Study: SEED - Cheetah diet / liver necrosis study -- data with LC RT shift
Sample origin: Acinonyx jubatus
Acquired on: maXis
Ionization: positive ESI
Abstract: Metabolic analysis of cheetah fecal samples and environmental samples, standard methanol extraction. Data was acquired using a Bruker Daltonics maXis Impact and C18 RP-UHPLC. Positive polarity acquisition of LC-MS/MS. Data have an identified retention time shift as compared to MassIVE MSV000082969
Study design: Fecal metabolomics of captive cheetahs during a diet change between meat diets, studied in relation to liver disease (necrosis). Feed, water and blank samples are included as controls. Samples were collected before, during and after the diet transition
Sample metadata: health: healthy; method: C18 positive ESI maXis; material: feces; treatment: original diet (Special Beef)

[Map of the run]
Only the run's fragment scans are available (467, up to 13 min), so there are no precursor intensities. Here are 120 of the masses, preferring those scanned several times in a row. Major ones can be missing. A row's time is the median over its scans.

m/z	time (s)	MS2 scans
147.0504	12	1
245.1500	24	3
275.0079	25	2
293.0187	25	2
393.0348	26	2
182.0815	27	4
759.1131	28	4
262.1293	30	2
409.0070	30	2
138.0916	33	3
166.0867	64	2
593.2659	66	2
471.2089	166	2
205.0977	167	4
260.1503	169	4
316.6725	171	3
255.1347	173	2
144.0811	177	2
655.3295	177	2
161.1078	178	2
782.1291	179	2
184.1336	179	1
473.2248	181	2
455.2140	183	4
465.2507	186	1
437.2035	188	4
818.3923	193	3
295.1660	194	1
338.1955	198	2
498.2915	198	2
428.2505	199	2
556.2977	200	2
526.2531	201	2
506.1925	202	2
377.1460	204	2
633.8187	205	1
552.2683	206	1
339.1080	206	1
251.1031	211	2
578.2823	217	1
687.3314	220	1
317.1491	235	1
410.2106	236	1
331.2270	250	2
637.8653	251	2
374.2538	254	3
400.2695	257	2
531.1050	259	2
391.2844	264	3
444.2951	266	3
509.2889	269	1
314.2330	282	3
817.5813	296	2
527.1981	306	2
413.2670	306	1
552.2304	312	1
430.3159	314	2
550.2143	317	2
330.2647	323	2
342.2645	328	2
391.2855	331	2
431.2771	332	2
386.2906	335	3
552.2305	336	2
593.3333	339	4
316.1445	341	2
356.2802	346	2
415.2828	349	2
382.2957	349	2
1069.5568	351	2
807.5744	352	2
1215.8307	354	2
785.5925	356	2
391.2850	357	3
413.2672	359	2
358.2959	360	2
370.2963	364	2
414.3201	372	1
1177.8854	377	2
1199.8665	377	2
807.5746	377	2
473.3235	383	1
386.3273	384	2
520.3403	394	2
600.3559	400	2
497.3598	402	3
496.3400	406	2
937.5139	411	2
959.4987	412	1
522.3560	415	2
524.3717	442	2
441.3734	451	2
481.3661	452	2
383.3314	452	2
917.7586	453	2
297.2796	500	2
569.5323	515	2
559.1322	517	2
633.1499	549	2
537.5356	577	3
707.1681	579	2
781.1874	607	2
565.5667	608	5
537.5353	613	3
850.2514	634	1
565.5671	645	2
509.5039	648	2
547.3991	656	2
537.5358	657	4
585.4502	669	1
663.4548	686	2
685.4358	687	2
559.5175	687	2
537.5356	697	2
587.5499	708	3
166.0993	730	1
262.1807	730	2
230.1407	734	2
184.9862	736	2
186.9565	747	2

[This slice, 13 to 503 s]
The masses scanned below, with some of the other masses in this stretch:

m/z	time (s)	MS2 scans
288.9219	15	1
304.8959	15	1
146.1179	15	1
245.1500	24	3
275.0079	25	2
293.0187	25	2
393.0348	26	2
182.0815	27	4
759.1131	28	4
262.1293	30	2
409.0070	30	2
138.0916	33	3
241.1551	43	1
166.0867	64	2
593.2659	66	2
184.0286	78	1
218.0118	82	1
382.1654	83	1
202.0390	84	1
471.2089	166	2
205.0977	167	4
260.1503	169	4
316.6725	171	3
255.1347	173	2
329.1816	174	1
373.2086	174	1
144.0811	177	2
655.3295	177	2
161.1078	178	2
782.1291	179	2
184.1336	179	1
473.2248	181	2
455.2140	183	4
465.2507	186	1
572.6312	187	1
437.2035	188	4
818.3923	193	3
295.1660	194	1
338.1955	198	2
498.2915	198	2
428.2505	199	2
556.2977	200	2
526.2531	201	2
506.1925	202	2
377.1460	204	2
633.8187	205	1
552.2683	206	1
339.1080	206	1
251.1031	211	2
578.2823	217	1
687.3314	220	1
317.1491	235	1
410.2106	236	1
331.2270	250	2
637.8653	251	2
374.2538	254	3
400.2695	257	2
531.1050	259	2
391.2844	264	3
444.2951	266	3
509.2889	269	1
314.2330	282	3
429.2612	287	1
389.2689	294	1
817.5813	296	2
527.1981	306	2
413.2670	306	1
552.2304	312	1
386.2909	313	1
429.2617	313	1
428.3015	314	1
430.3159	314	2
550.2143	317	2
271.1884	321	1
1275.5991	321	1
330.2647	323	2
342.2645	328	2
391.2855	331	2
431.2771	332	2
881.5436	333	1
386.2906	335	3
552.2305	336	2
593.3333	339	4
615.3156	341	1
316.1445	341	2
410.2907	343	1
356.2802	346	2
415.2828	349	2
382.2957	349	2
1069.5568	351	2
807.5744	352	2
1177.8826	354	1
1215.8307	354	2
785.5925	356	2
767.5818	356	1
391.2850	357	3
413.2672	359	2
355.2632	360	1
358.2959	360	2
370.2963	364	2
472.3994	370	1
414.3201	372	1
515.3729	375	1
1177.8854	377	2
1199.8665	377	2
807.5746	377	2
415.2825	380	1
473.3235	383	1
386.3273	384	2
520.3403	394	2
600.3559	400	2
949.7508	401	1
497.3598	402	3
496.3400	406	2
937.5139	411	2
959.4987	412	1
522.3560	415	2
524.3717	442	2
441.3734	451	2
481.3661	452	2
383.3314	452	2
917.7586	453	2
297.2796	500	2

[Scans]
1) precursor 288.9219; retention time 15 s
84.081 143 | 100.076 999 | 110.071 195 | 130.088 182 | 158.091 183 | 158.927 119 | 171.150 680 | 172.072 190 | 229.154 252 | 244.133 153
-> By mass alone: 84.081 C5H10N+.

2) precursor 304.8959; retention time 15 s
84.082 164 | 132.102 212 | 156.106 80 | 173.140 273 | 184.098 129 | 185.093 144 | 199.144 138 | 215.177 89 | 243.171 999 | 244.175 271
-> No confident match or formula.

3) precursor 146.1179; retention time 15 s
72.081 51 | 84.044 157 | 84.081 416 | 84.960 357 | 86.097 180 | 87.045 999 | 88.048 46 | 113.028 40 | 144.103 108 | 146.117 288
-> [M]+ of C7H16NO2; best candidate, uncertain: Acetylcholine, CC(=O)OCC[N+](C)(C)C. Estimated probability 0.56.
Possible structures for C7H16NO2 [M]+ (probability):
Acetylcholine, CC(=O)OCC[N+](C)(C)C (56%)
Deoxycarnitine, C[N+](C)(C)CCCC(=O)O (9%)
not listed (35%)
Assigned peaks:
146.117 C7H16NO2+ precursor
87.045 C4H7O2+
86.097 C5H12N+
84.081 C5H10N+
84.044 C4H6NO+
72.081 C4H10N+

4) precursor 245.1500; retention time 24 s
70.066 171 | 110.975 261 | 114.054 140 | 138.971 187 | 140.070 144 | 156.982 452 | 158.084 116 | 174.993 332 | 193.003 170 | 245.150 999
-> Composition C11H21N2O4+; not identified further. A better scan would help confirm this.

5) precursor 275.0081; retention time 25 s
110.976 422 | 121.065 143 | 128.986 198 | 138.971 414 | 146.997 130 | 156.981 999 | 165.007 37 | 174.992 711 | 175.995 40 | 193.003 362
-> Likely metal adduct ion. Estimated probability 0.84.

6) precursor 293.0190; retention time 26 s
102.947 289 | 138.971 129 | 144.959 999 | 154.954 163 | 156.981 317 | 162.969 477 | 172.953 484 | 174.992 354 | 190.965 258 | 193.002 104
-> Likely inorganic or metal-containing ion. Estimated probability 0.80.

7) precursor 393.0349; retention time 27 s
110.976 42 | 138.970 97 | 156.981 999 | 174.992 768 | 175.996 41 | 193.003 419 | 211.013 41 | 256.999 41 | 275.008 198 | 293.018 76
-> Ranked ion formulas (unconfirmed): C11H13N4O10S+, score 0.48.

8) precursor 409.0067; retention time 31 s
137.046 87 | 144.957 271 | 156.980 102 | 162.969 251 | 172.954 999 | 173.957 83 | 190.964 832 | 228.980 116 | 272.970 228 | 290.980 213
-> Likely inorganic or metal-containing ion. Estimated probability 0.80.

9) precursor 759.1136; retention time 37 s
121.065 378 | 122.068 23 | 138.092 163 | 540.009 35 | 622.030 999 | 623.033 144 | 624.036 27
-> By mass alone: 138.092 C8H12NO+, 121.065 C8H9O+.

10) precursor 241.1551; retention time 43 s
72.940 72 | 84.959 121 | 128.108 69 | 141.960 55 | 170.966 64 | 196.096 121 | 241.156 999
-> Composition C12H21N2O3+; not identified further. A better scan would help confirm this.

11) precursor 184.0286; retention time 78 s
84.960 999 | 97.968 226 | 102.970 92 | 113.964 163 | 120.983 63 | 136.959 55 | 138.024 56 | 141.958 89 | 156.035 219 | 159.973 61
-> Likely inorganic or metal-containing ion. Estimated probability 0.80.

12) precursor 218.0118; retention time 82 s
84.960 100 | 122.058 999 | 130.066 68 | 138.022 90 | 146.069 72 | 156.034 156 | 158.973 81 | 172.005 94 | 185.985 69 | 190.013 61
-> Unassigned.

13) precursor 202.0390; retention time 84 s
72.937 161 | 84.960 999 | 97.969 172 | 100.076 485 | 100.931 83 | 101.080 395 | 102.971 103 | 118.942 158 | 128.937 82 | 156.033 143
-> Precursor loses CH2O2 to 156.033.

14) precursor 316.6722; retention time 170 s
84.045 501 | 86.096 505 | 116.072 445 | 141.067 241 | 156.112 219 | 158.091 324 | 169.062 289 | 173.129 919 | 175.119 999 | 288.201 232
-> By mass alone: 86.096 C5H12N+, 84.045 C4H6NO+. Often a marker: 86.096 (leucine or isoleucine immonium), 84.045 (glutamate or glutamine fragment); isomers are possible.

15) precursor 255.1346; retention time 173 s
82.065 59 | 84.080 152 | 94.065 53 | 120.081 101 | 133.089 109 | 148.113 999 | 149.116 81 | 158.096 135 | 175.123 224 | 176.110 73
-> Ion C12H19N2O4+, likely [M+H]+ of C12H18N2O4; structure open. Estimated probability 0.90.
Assigned peaks:
175.123 C11H15N2+
158.096 C11H12N+
148.113 C10H14N+
133.089 C9H11N+•
120.081 C8H10N+
94.065 C6H8N+
84.080 C5H10N+
82.065 C5H8N+

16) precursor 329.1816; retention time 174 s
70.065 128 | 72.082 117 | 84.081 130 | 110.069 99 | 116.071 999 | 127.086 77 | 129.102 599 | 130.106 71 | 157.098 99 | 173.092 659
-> Ion C14H25N4O5+, likely [M+H]+ of C14H24N4O5; structure open. Estimated probability 0.84.
Possible structures for C14H24N4O5 [M+H]+ (probability):
CC(C)C(NC(=O)CN)C(=O)NCC(=O)N1CCCC1C(=O)O (in silico) (17%)
not listed (83%)
Assigned peaks:
173.092 C7H13N2O3+
157.098 C7H13N2O2+
129.102 C6H13N2O+
127.086 C6H11N2O+
116.071 C5H10NO2+
84.081 C5H10N+
72.082 C4H10N+
70.065 C4H8N+

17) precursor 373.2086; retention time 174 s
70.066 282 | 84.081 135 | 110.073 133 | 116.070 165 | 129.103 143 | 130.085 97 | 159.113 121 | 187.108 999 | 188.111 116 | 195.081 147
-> Tentative composition C16H29N4O6+. Estimated probability 0.82.
Assigned peaks:
195.081 C14H11O+
187.108 C8H15N2O3+
159.113 C7H15N2O2+
129.103 C6H13N2O+
84.081 C5H10N+
70.066 C4H8N+

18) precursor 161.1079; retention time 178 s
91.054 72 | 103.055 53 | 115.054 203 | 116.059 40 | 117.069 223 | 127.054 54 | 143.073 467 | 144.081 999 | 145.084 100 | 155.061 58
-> [M+H]+ of C10H12N2, probably Tryptamine, NCCc1c[nH]c2ccccc12. Estimated probability 0.83. Class: Indoles and derivatives.
Possible structures for C10H12N2 [M+H]+ (probability):
Tryptamine, NCCc1c[nH]c2ccccc12 (83%)
not listed (17%)
Assigned peaks:
144.081 C10H10N+
143.073 C10H9N+•
115.054 C9H7+
103.055 C8H7+
91.054 C7H7+

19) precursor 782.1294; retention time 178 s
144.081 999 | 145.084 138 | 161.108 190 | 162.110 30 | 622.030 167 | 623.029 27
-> By mass alone: 161.108 C10H13N2+, 144.081 C10H10N+.

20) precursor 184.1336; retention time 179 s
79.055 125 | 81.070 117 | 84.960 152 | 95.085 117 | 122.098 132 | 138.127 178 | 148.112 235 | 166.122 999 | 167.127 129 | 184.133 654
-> Ion C10H18NO2+, likely [M+H]+ of C10H17NO2; structure open. Estimated probability 0.87.
Assigned peaks:
184.133 C10H18NO2+ precursor
166.122 C10H16NO+
148.112 C10H14N+
95.085 C7H11+
81.070 C6H9+
79.055 C6H7+

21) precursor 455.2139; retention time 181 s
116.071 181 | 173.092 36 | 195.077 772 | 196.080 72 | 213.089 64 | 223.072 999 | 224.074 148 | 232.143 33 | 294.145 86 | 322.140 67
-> Tentative composition C20H31N4O8+. This spectrum alone may not be enough to confirm it. Estimated probability 0.55.
Assigned peaks:
322.140 C15H20N3O5+
294.145 C14H20N3O4+
223.072 C10H11N2O4+
213.089 C9H13N2O4+
195.077 C9H11N2O3+
116.071 C5H10NO2+

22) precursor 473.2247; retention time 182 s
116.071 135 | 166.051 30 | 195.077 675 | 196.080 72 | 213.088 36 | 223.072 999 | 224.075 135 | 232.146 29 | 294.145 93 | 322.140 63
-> Tentative composition C20H33N4O9+. Another ion of the same compound would help confirm this. Estimated probability 0.80.
Assigned peaks:
322.140 C15H20N3O5+
294.145 C14H20N3O4+
223.072 C10H11N2O4+
195.077 C9H11N2O3+
116.071 C5H10NO2+

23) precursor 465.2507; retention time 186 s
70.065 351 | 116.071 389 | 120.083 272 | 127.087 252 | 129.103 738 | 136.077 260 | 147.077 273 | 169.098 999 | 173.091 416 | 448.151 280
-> By mass alone: 147.077 C5H11N2O3+, 129.103 C6H13N2O+, 127.087 C6H11N2O+, 116.071 C5H10NO2+, 70.065 C4H8N+. Often a marker: 70.065 (proline immonium); isomers are possible.

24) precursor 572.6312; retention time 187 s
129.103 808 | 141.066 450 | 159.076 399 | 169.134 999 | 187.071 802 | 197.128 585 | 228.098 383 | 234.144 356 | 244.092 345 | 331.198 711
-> By mass alone: 159.076 C6H11N2O3+, 141.066 C6H9N2O2+, 129.103 C6H13N2O+.

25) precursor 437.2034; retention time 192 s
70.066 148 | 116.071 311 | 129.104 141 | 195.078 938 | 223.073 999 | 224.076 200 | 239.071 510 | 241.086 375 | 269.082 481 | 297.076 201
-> Ion C20H29N4O7+, likely [M+H]+ of C20H28N4O7; structure open. A better scan would help confirm this. Estimated probability 0.77.
Assigned peaks:
297.076 C17H13O5+
241.086 C15H13O3+
239.071 C15H11O3+
223.073 C10H11N2O4+
195.078 C9H11N2O3+
116.071 C5H10NO2+
70.066 C4H8N+

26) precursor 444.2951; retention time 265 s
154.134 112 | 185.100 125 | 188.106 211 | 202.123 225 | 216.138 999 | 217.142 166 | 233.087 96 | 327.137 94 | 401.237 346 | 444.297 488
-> Tentative composition C23H42NO7+. A better scan would help confirm this. Estimated probability 0.74.
Assigned peaks:
444.297 C23H42NO7+ precursor
216.138 C14H18NO+
202.123 C13H16NO+

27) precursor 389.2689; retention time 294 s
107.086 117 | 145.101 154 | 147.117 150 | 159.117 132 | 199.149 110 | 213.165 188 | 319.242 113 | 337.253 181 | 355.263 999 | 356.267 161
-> Composition C24H37O4+; not identified further.

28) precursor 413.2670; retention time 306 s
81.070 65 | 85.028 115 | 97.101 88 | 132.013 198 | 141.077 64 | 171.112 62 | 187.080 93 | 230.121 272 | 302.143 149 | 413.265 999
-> Tentative composition C24H38NaO4+. A better scan would help confirm this.

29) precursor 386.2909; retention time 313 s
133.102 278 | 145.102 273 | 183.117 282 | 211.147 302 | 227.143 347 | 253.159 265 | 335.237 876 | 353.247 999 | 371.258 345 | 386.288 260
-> Tentative composition C21H40NO5+. A better scan would help confirm this. Some main peaks are unassigned, so the spectrum may be mixed.

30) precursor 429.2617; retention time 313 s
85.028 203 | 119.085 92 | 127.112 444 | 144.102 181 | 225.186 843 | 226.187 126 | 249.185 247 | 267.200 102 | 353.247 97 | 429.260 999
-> Tentative composition C24H38NaO5+. Estimated probability 0.67.
Assigned peaks:
429.260 C24H38NaO5+ precursor
249.185 C16H25O2+
225.186 C14H25O2+
127.112 C8H15O+
119.085 C9H11+
85.028 C4H5O2+

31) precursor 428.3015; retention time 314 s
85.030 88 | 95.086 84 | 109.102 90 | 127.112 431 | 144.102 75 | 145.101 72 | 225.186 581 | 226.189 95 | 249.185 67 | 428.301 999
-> Tentative composition C23H42NO6+. A better scan would help confirm this. Estimated probability 0.85.
Assigned peaks:
428.301 C23H42NO6+ precursor
249.185 C16H25O2+
225.186 C14H25O2+
145.101 C11H13+
144.102 C7H14NO2+
127.112 C8H15O+
95.086 C7H11+

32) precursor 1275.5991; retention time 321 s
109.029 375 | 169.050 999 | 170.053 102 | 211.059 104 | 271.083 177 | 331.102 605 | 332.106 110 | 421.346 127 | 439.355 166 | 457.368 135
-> [M+H]+ of C61H94O28; probably Soyasaponin Af, CC(=O)OCC1OC(OC2C(O)COC(OC3C(O)C(C)(C)CC4C5=CCC6C7(C)CCC(OC8OC(C(=O)O)C(O)C(O)C8OC8OC(CO)C(O)C(O)C8O)C(C)(CO)C7CCC6(C)C5(C)CCC43C)C2O)C(OC(C)=O)C(OC(C)=O)C1OC(C)=O or a near isomer. Estimated probability 0.78. Class: Organooxygen compounds.
Assigned peaks:
457.368 C30H49O3+
421.346 C30H45O+
331.102 C14H19O9+
211.059 C10H11O5+
169.050 C8H9O4+
109.029 C6H5O2+

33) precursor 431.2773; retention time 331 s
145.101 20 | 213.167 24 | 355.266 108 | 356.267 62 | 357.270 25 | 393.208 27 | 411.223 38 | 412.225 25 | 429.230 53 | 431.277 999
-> Composition C24H40NaO5+; not identified further. A better scan would help confirm this.

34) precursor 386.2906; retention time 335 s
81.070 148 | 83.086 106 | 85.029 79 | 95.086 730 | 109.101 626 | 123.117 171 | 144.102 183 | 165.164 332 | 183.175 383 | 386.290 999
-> Ion C21H40NO5+, likely [M+H]+ of C21H39NO5; structure open. Estimated probability 0.85.
Assigned peaks:
386.290 C21H40NO5+ precursor
183.175 C12H23O+
165.164 C12H21+
144.102 C7H14NO2+
123.117 C9H15+
109.101 C8H13+
95.086 C7H11+
85.029 C4H5O2+
83.086 C6H11+
81.070 C6H9+

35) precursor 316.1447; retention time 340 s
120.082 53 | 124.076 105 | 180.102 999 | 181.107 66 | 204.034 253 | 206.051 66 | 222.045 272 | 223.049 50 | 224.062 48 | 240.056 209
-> Likely calcium adduct ion: CaC13H26NO5+. Estimated probability 0.51.

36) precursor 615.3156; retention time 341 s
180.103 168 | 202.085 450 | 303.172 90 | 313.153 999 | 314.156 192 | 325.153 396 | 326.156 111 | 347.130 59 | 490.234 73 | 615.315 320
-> [M+Na]+ of C33H44N4O6; best candidate, uncertain: Urobilinogen, CCC1=C(C)C(Cc2[nH]c(Cc3[nH]c(CC4NC(=O)C(C)=C4CC)c(C)c3CCC(=O)O)c(CCC(=O)O)c2C)NC1=O. Estimated probability 0.55. Class: Tetrapyrroles and derivatives.
Possible structures for C33H44N4O6 [M+Na]+ (probability):
Urobilinogen, CCC1=C(C)C(Cc2[nH]c(Cc3[nH]c(CC4NC(=O)C(C)=C4CC)c(C)c3CCC(=O)O)c(CCC(=O)O)c2C)NC1=O (55%)
CCC1=C(C)C(Cc2[nH]c(Cc3[nH]c(CC4NC(=O)C(CC)=C4C)c(C)c3CCC(=O)O)c(CCC(=O)O)c2C)NC1=O (16%)
not listed (29%)
Assigned peaks:
615.315 C33H44N4NaO6+ precursor
325.153 C17H22N2NaO3+
202.085 C10H13NNaO2+
180.103 C10H14NO2+

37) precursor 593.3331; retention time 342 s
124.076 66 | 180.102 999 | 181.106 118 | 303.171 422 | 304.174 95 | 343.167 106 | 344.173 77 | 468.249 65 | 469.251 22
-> Comes out with scan 36, and together they fit one molecule, C33H44N4O6, as [M+Na]+ there and [M+H]+ here. [M+H]+ of C33H44N4O6; best candidate, uncertain: Urobilinogen, CCC1=C(C)C(Cc2[nH]c(Cc3[nH]c(CC4NC(=O)C(C)=C4CC)c(C)c3CCC(=O)O)c(CCC(=O)O)c2C)NC1=O. Estimated probability 0.65. Class: Tetrapyrroles and derivatives.
Possible structures for C33H44N4O6 [M+H]+ (probability):
Urobilinogen, CCC1=C(C)C(Cc2[nH]c(Cc3[nH]c(CC4NC(=O)C(C)=C4CC)c(C)c3CCC(=O)O)c(CCC(=O)O)c2C)NC1=O (65%)
CCC1=C(C)C(Cc2[nH]c(Cc3[nH]c(CC4NC(=O)C(CC)=C4C)c(C)c3CCC(=O)O)c(CCC(=O)O)c2C)NC1=O (6%)
not listed (29%)
Assigned peaks:
468.249 C26H34N3O5+
343.167 C19H23N2O4+
303.171 C17H23N2O3+
180.102 C10H14NO2+
124.076 C7H10NO+

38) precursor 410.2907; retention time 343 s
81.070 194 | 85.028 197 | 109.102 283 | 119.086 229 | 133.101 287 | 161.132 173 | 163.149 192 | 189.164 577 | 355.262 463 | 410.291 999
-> Ion C23H40NO5+, likely [M+H]+ of C23H39NO5; structure open. Estimated probability 0.76.
Assigned peaks:
410.291 C23H40NO5+ precursor
189.164 C14H21+
163.149 C12H19+
161.132 C12H17+
133.101 C10H13+
119.086 C9H11+
109.102 C8H13+
85.028 C4H5O2+
81.070 C6H9+

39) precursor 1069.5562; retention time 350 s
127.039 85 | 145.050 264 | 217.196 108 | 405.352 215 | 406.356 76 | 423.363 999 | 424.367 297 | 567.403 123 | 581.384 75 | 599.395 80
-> [M+H]+ of C54H84O21; probably Soyasaponin bg, CC1=C(O)C(=O)CC(OC2CC(C)(C)CC3C4=CCC5C6(C)CCC(OC7OC(C(=O)O)C(O)C(O)C7OC7OC(CO)C(O)C(O)C7OC7OC(C)C(O)C(O)C7O)C(C)(CO)C6CCC5(C)C4(C)CCC23C)O1 or a near isomer. Estimated probability 0.72.
Assigned peaks:
599.395 C36H55O7+
423.363 C30H47O+
405.352 C30H45+
217.196 C16H25+
145.050 C6H9O4+
127.039 C6H7O3+

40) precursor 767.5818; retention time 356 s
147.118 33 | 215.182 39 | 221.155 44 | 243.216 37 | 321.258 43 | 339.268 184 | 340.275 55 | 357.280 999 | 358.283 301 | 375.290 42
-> Ion C48H79O7+, likely [M+H]+ of C48H78O7; structure open. Estimated probability 0.90. Class: Steroids and steroid derivatives.
Possible structures for C48H78O7 [M+H]+ (probability):
CC(CCC(=O)OC1CCC2(C)C(C1)CC(O)C1C2CCC2(C)C(C(C)CCC(=O)O)CCC12)C1CCC2C3C(O)CC4CC(O)CCC4(C)C3CCC12C (12%)
CC(CCC(=O)OC1CCC2(C)C(CCC3C2CC(O)C2(C)C(C(C)CCC(=O)O)CCC32)C1)C1CCC2C3CCC4CC(O)CCC4(C)C3CC(O)C12C (8%)
CC(CCC(=O)O)C1CCC2C3C(O)CC4CC(OC(=O)CCC(C)C5CCC6C7CCC8CC(O)CCC8(C)C7CC(O)C56C)CCC4(C)C3CCC12C (3%)
CC(CCC(=O)OC1CCC2(C)C(C1)CC(O)C1C2CCC2(C)C(C(C)CCC(=O)O)CCC12)C1CCC2C3CC(O)C4CC(O)CCC4(C)C3CCC12C (3%)
CC(CCC(=O)OC1CC2CC(O)CCC2(C)C2CCC3(C)C(C(C)CCC(=O)O)CCC3C12)C1CCC2C3C(O)CC4CC(O)CCC4(C)C3CCC12C (3%)
not listed (71%)
Assigned peaks:
375.290 C24H39O3+
357.280 C24H37O2+
339.268 C24H35O+
321.258 C24H33+
221.155 C14H21O2+

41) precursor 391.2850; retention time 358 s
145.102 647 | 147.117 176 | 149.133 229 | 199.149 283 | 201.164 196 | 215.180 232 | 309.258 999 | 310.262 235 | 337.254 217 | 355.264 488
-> 12-Ketolithocholic acid, C24H38O4, [M+H]+, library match (level 2). SMILES C1CC2C(CC(=O)C3(C)C(C(C)CCC(=O)O)CCC23)C2(C)CCC(O)CC12. Belongs to Steroids and steroid derivatives.
Assigned peaks:
355.264 C24H35O2+
337.254 C24H33O+
309.258 C23H33+
215.180 C16H23+
201.164 C15H21+
199.149 C15H19+
149.133 C11H17+
147.117 C11H15+
145.102 C11H13+

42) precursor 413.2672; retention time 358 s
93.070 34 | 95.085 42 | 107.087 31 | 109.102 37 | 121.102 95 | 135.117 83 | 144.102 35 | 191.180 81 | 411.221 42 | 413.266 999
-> Appears at about the same time as scan 41, and together they fit one molecule, C24H38O4, as [M+H]+ there and [M+Na]+ here. [M+Na]+ of C24H38O4; a weak lead is 12-Ketolithocholic acid, CC(CCC(=O)O)C1CCC2C3CCC4CC(O)CCC4(C)C3CC(=O)C12C or something close to it. Estimated probability 0.64. Class: Steroids and steroid derivatives.
Possible structures for C24H38O4 [M+Na]+ (probability):
12-Ketolithocholic acid, CC(CCC(=O)O)C1CCC2C3CCC4CC(O)CCC4(C)C3CC(=O)C12C (46%)
CC(CCC(=O)O)C1CCC2C3CC(=O)C4CC(O)CCC4(C)C3CCC12C (6%)
3a,7k-chenodeoxy-cholic-acid, CC(CCC(=O)O)C1CCC2C3C(=O)CC4CC(O)CCC4(C)C3CCC12C (5%)
7beta-Hydroxy-12-oxo-5beta-cholan-24-oic Acid, CC(CCC(=O)O)C1CCC2C3C(O)CC4CCCCC4(C)C3CC(=O)C12C (4%)
3beta-Hydroxy-11-oxo-5beta-cholan-24-oic Acid, CC(CCC(=O)O)C1CCC2C3CCC4CC(O)CCC4(C)C3C(=O)CC12C (4%)
not listed (35%)
Assigned peaks:
413.266 C24H38NaO4+ precursor
191.180 C14H23+
135.117 C10H15+
121.102 C9H13+
109.102 C8H13+
107.087 C8H11+
95.085 C7H11+
93.070 C7H9+

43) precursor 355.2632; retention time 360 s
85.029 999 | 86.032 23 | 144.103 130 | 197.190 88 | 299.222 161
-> Composition C24H35O2+; not identified further. Estimated probability 0.98. Class: Steroids and steroid derivatives. A better scan would help confirm this.
Possible structures (probability):
12-Ketolithocholic acid, CC(CCC(=O)O)C1CCC2C3CCC4CC(O)CCC4(C)C3CC(=O)C12C as [M+H-2H2O]+ (43%)
CC(C=CC(=O)O)C1CCC2C3CCC4CCCCC4(C)C3CC(=O)C12C as [M+H-H2O]+ (8%)
7beta-Hydroxy-12-oxo-5beta-cholan-24-oic Acid, CC(CCC(=O)O)C1CCC2C3C(O)CC4CCCCC4(C)C3CC(=O)C12C as [M+H-2H2O]+ (5%)
CC(CCC(=O)O)C1CCC2C3=CCC4C=CCCC4(C)C3C=CC21C as [M+H]+ (3%)
not listed (41%)
Assigned peaks:
197.190 C13H25O+
85.029 C4H5O2+

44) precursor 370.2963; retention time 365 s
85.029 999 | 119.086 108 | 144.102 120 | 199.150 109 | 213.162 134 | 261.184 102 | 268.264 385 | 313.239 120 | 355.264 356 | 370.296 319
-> Tentatively the lipid CAR 14:1 (C21H40NO4, [M]+). Estimated probability 0.55.
Assigned peaks:
370.296 C21H40NO4+ precursor
313.239 C18H33O4+
268.264 C17H34NO+
144.102 C7H14NO2+
119.086 C9H11+
85.029 C4H5O2+

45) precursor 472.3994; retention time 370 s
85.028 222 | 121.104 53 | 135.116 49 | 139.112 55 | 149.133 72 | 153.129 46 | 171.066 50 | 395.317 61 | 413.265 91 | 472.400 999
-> Tentative composition C27H54NO5+.

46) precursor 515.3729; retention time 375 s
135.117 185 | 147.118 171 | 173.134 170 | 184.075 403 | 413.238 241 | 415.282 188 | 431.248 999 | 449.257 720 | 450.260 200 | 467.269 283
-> By mass alone: 135.117 C10H15+.

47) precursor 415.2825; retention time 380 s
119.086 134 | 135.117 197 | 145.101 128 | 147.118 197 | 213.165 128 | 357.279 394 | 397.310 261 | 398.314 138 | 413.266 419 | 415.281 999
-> Composition C24H40NaO4+; not identified further. Estimated probability 1.00. Class: Steroids and steroid derivatives.
Assigned peaks:
415.281 C24H40NaO4+ precursor
357.279 C24H37O2+
213.165 C16H21+
147.118 C11H15+
145.101 C11H13+
135.117 C10H15+
119.086 C9H11+

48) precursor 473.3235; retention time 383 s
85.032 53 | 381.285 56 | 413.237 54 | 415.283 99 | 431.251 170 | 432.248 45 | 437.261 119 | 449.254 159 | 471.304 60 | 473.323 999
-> Ion C27H46NaO5+, likely [M+Na]+ of C27H46O5; structure open.

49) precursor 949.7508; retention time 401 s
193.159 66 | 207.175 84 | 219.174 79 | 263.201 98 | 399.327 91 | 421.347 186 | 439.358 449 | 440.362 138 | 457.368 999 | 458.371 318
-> Tentative composition C60H101O8+. Estimated probability 0.75.
Assigned peaks:
457.368 C30H49O3+
439.358 C30H47O2+
421.347 C30H45O+
399.327 C27H43O2+
263.201 C17H27O2+
207.175 C14H23O+
193.159 C13H21O+

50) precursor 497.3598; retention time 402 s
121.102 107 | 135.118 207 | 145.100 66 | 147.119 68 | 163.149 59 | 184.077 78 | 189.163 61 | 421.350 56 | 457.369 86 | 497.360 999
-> By mass alone: 163.149 C12H19+, 135.118 C10H15+, 121.102 C9H13+.

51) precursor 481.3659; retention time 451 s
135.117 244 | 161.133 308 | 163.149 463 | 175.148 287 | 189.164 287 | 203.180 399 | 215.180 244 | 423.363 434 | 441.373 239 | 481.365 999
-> Ion C30H50NaO3+, likely [M+Na]+ of C30H50O3; structure open. Estimated probability 0.87.
Assigned peaks:
481.365 C30H50NaO3+ precursor
423.363 C30H47O+
215.180 C16H23+
203.180 C15H23+
189.164 C14H21+
175.148 C13H19+
163.149 C12H19+
161.133 C12H17+
135.117 C10H15+

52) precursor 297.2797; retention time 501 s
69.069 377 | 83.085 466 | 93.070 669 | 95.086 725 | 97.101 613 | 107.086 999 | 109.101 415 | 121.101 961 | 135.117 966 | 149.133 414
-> Ion C19H37O2+, likely [M+H]+ of C19H36O2; structure open. Estimated probability 0.82. Class: Fatty Acyls.
Assigned peaks:
149.133 C11H17+
135.117 C10H15+
121.101 C9H13+
109.101 C8H13+
107.086 C8H11+
97.101 C7H13+
95.086 C7H11+
93.070 C7H9+
69.069 C5H9+

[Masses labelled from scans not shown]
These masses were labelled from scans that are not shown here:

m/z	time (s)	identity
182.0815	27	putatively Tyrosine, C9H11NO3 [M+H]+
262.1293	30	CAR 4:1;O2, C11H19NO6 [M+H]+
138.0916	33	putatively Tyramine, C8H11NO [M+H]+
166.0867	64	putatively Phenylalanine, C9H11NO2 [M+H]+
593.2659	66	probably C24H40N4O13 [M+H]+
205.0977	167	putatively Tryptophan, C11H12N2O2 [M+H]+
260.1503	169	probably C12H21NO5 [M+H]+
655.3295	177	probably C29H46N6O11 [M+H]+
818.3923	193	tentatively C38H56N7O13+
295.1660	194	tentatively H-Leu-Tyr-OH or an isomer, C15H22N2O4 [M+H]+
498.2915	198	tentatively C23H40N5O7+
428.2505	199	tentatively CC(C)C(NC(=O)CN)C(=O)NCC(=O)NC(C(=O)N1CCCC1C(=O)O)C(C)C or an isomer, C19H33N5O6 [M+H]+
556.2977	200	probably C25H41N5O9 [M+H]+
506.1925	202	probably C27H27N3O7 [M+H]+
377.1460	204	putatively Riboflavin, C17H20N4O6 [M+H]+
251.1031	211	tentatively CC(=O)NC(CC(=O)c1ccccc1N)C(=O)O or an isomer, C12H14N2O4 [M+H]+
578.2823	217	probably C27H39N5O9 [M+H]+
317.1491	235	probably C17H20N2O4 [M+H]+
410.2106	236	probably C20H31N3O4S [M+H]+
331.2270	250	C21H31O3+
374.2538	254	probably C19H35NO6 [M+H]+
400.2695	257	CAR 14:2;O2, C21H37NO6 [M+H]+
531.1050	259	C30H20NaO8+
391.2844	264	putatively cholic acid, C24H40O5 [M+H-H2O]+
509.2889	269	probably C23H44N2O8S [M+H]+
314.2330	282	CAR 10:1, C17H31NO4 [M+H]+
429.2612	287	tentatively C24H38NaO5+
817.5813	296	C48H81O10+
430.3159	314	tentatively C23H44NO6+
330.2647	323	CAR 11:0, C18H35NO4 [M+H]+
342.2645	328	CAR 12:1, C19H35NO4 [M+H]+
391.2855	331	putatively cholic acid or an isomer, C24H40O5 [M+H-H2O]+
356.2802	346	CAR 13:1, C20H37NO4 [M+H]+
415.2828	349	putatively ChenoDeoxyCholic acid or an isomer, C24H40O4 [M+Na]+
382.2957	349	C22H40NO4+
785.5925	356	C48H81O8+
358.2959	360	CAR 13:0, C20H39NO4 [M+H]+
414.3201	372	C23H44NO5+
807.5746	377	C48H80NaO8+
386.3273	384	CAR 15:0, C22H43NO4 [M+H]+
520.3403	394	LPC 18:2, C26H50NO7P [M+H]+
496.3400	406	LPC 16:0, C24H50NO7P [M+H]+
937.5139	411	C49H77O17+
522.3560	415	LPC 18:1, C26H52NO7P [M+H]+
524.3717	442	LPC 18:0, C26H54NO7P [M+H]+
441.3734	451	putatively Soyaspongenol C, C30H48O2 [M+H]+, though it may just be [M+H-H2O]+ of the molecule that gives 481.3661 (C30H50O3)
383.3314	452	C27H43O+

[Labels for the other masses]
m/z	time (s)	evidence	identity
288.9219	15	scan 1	no label
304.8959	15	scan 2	no label
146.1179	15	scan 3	tentatively Acetylcholine, C7H16NO2 [M]+
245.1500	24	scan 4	probably C11H21N2O4+
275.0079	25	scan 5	probably a metal adduct ion
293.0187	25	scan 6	probably an inorganic or metal-containing ion
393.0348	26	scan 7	no label
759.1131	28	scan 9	no label
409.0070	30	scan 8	probably an inorganic or metal-containing ion
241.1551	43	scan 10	probably C12H21N2O3+
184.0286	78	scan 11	probably an inorganic or metal-containing ion
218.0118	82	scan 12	no label
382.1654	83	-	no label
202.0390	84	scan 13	no label
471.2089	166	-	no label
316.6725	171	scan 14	no label
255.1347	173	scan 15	probably C12H18N2O4 [M+H]+
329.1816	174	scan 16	probably C14H24N4O5 [M+H]+
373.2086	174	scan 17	tentatively C16H29N4O6+
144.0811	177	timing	probably [M+H-NH3]+ of the molecule that gives 161.1078 (likely Tryptamine)
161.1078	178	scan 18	likely Tryptamine, C10H12N2 [M+H]+
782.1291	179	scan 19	no label
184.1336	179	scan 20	probably C10H17NO2 [M+H]+
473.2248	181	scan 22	tentatively C20H33N4O9+
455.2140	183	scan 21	tentatively C20H31N4O8+
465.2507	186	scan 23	no label
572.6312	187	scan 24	no label
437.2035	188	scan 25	probably C20H28N4O7 [M+H]+
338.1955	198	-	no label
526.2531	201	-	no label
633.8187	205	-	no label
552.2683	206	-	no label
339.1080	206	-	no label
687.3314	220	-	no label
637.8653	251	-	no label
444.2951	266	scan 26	tentatively C23H42NO7+
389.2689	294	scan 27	probably C24H37O4+
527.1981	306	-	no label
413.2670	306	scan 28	tentatively C24H38NaO4+
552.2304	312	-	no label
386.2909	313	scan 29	tentatively C21H40NO5+ (the spectrum may be mixed)
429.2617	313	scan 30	tentatively C24H38NaO5+
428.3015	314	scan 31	tentatively C23H42NO6+
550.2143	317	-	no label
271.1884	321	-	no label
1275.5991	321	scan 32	likely Soyasaponin Af or an isomer, C61H94O28 [M+H]+
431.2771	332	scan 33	probably C24H40NaO5+
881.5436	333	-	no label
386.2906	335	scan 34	probably C21H39NO5 [M+H]+
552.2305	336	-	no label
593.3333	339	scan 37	tentatively Urobilinogen, C33H44N4O6 [M+H]+
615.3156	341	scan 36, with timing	probably [M+Na]+ of the molecule that gives 593.3333 (tentatively Urobilinogen)
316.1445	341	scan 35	probably a calcium adduct ion
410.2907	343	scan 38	probably C23H39NO5 [M+H]+
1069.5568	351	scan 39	likely Soyasaponin bg or an isomer, C54H84O21 [M+H]+
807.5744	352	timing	probably [2M+Na]+ of the molecule that gives 415.2828 (putatively ChenoDeoxyCholic acid or an isomer)
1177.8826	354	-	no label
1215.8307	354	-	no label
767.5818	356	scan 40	probably C48H78O7 [M+H]+
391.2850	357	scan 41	putatively 12-Ketolithocholic acid, C24H38O4 [M+H]+
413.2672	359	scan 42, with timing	probably [M+Na]+ of the molecule that gives 391.2850 (putatively 12-Ketolithocholic acid)
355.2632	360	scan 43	probably C24H35O2+
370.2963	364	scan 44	tentatively CAR 14:1, C21H40NO4 [M]+
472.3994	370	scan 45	tentatively C27H54NO5+
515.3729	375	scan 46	no label
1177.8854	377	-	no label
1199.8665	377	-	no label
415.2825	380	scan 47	C24H40NaO4+
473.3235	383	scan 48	probably C27H46O5 [M+Na]+
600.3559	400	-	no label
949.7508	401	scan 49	tentatively C60H101O8+
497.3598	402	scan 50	no label
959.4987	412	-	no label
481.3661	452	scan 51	probably C30H50O3 [M+Na]+
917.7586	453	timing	probably [2M+H]+ of the molecule that gives 481.3661 (C30H50O3)
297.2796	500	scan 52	probably C19H36O2 [M+H]+

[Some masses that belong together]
- At 178 s, 2 masses probably come from one molecule, likely Tryptamine (C10H12N2): 161.1078 [M+H]+ and 144.0811 [M+H-NH3]+.
- At 339 s, 2 masses probably come from one molecule, tentatively Urobilinogen (C33H44N4O6): 593.3333 [M+H]+ and 615.3156 [M+Na]+.
- At 349 s, 2 masses probably come from one molecule, putatively ChenoDeoxyCholic acid or an isomer (C24H40O4): 415.2828 [M+Na]+ and 807.5744 [2M+Na]+.
- At 357 s, 2 masses probably come from one molecule, putatively 12-Ketolithocholic acid (C24H38O4): 391.2850 [M+H]+ and 413.2672 [M+Na]+.
- At 452 s, 2 masses probably come from one molecule, C30H50O3: 481.3661 [M+Na]+ and 917.7586 [2M+H]+.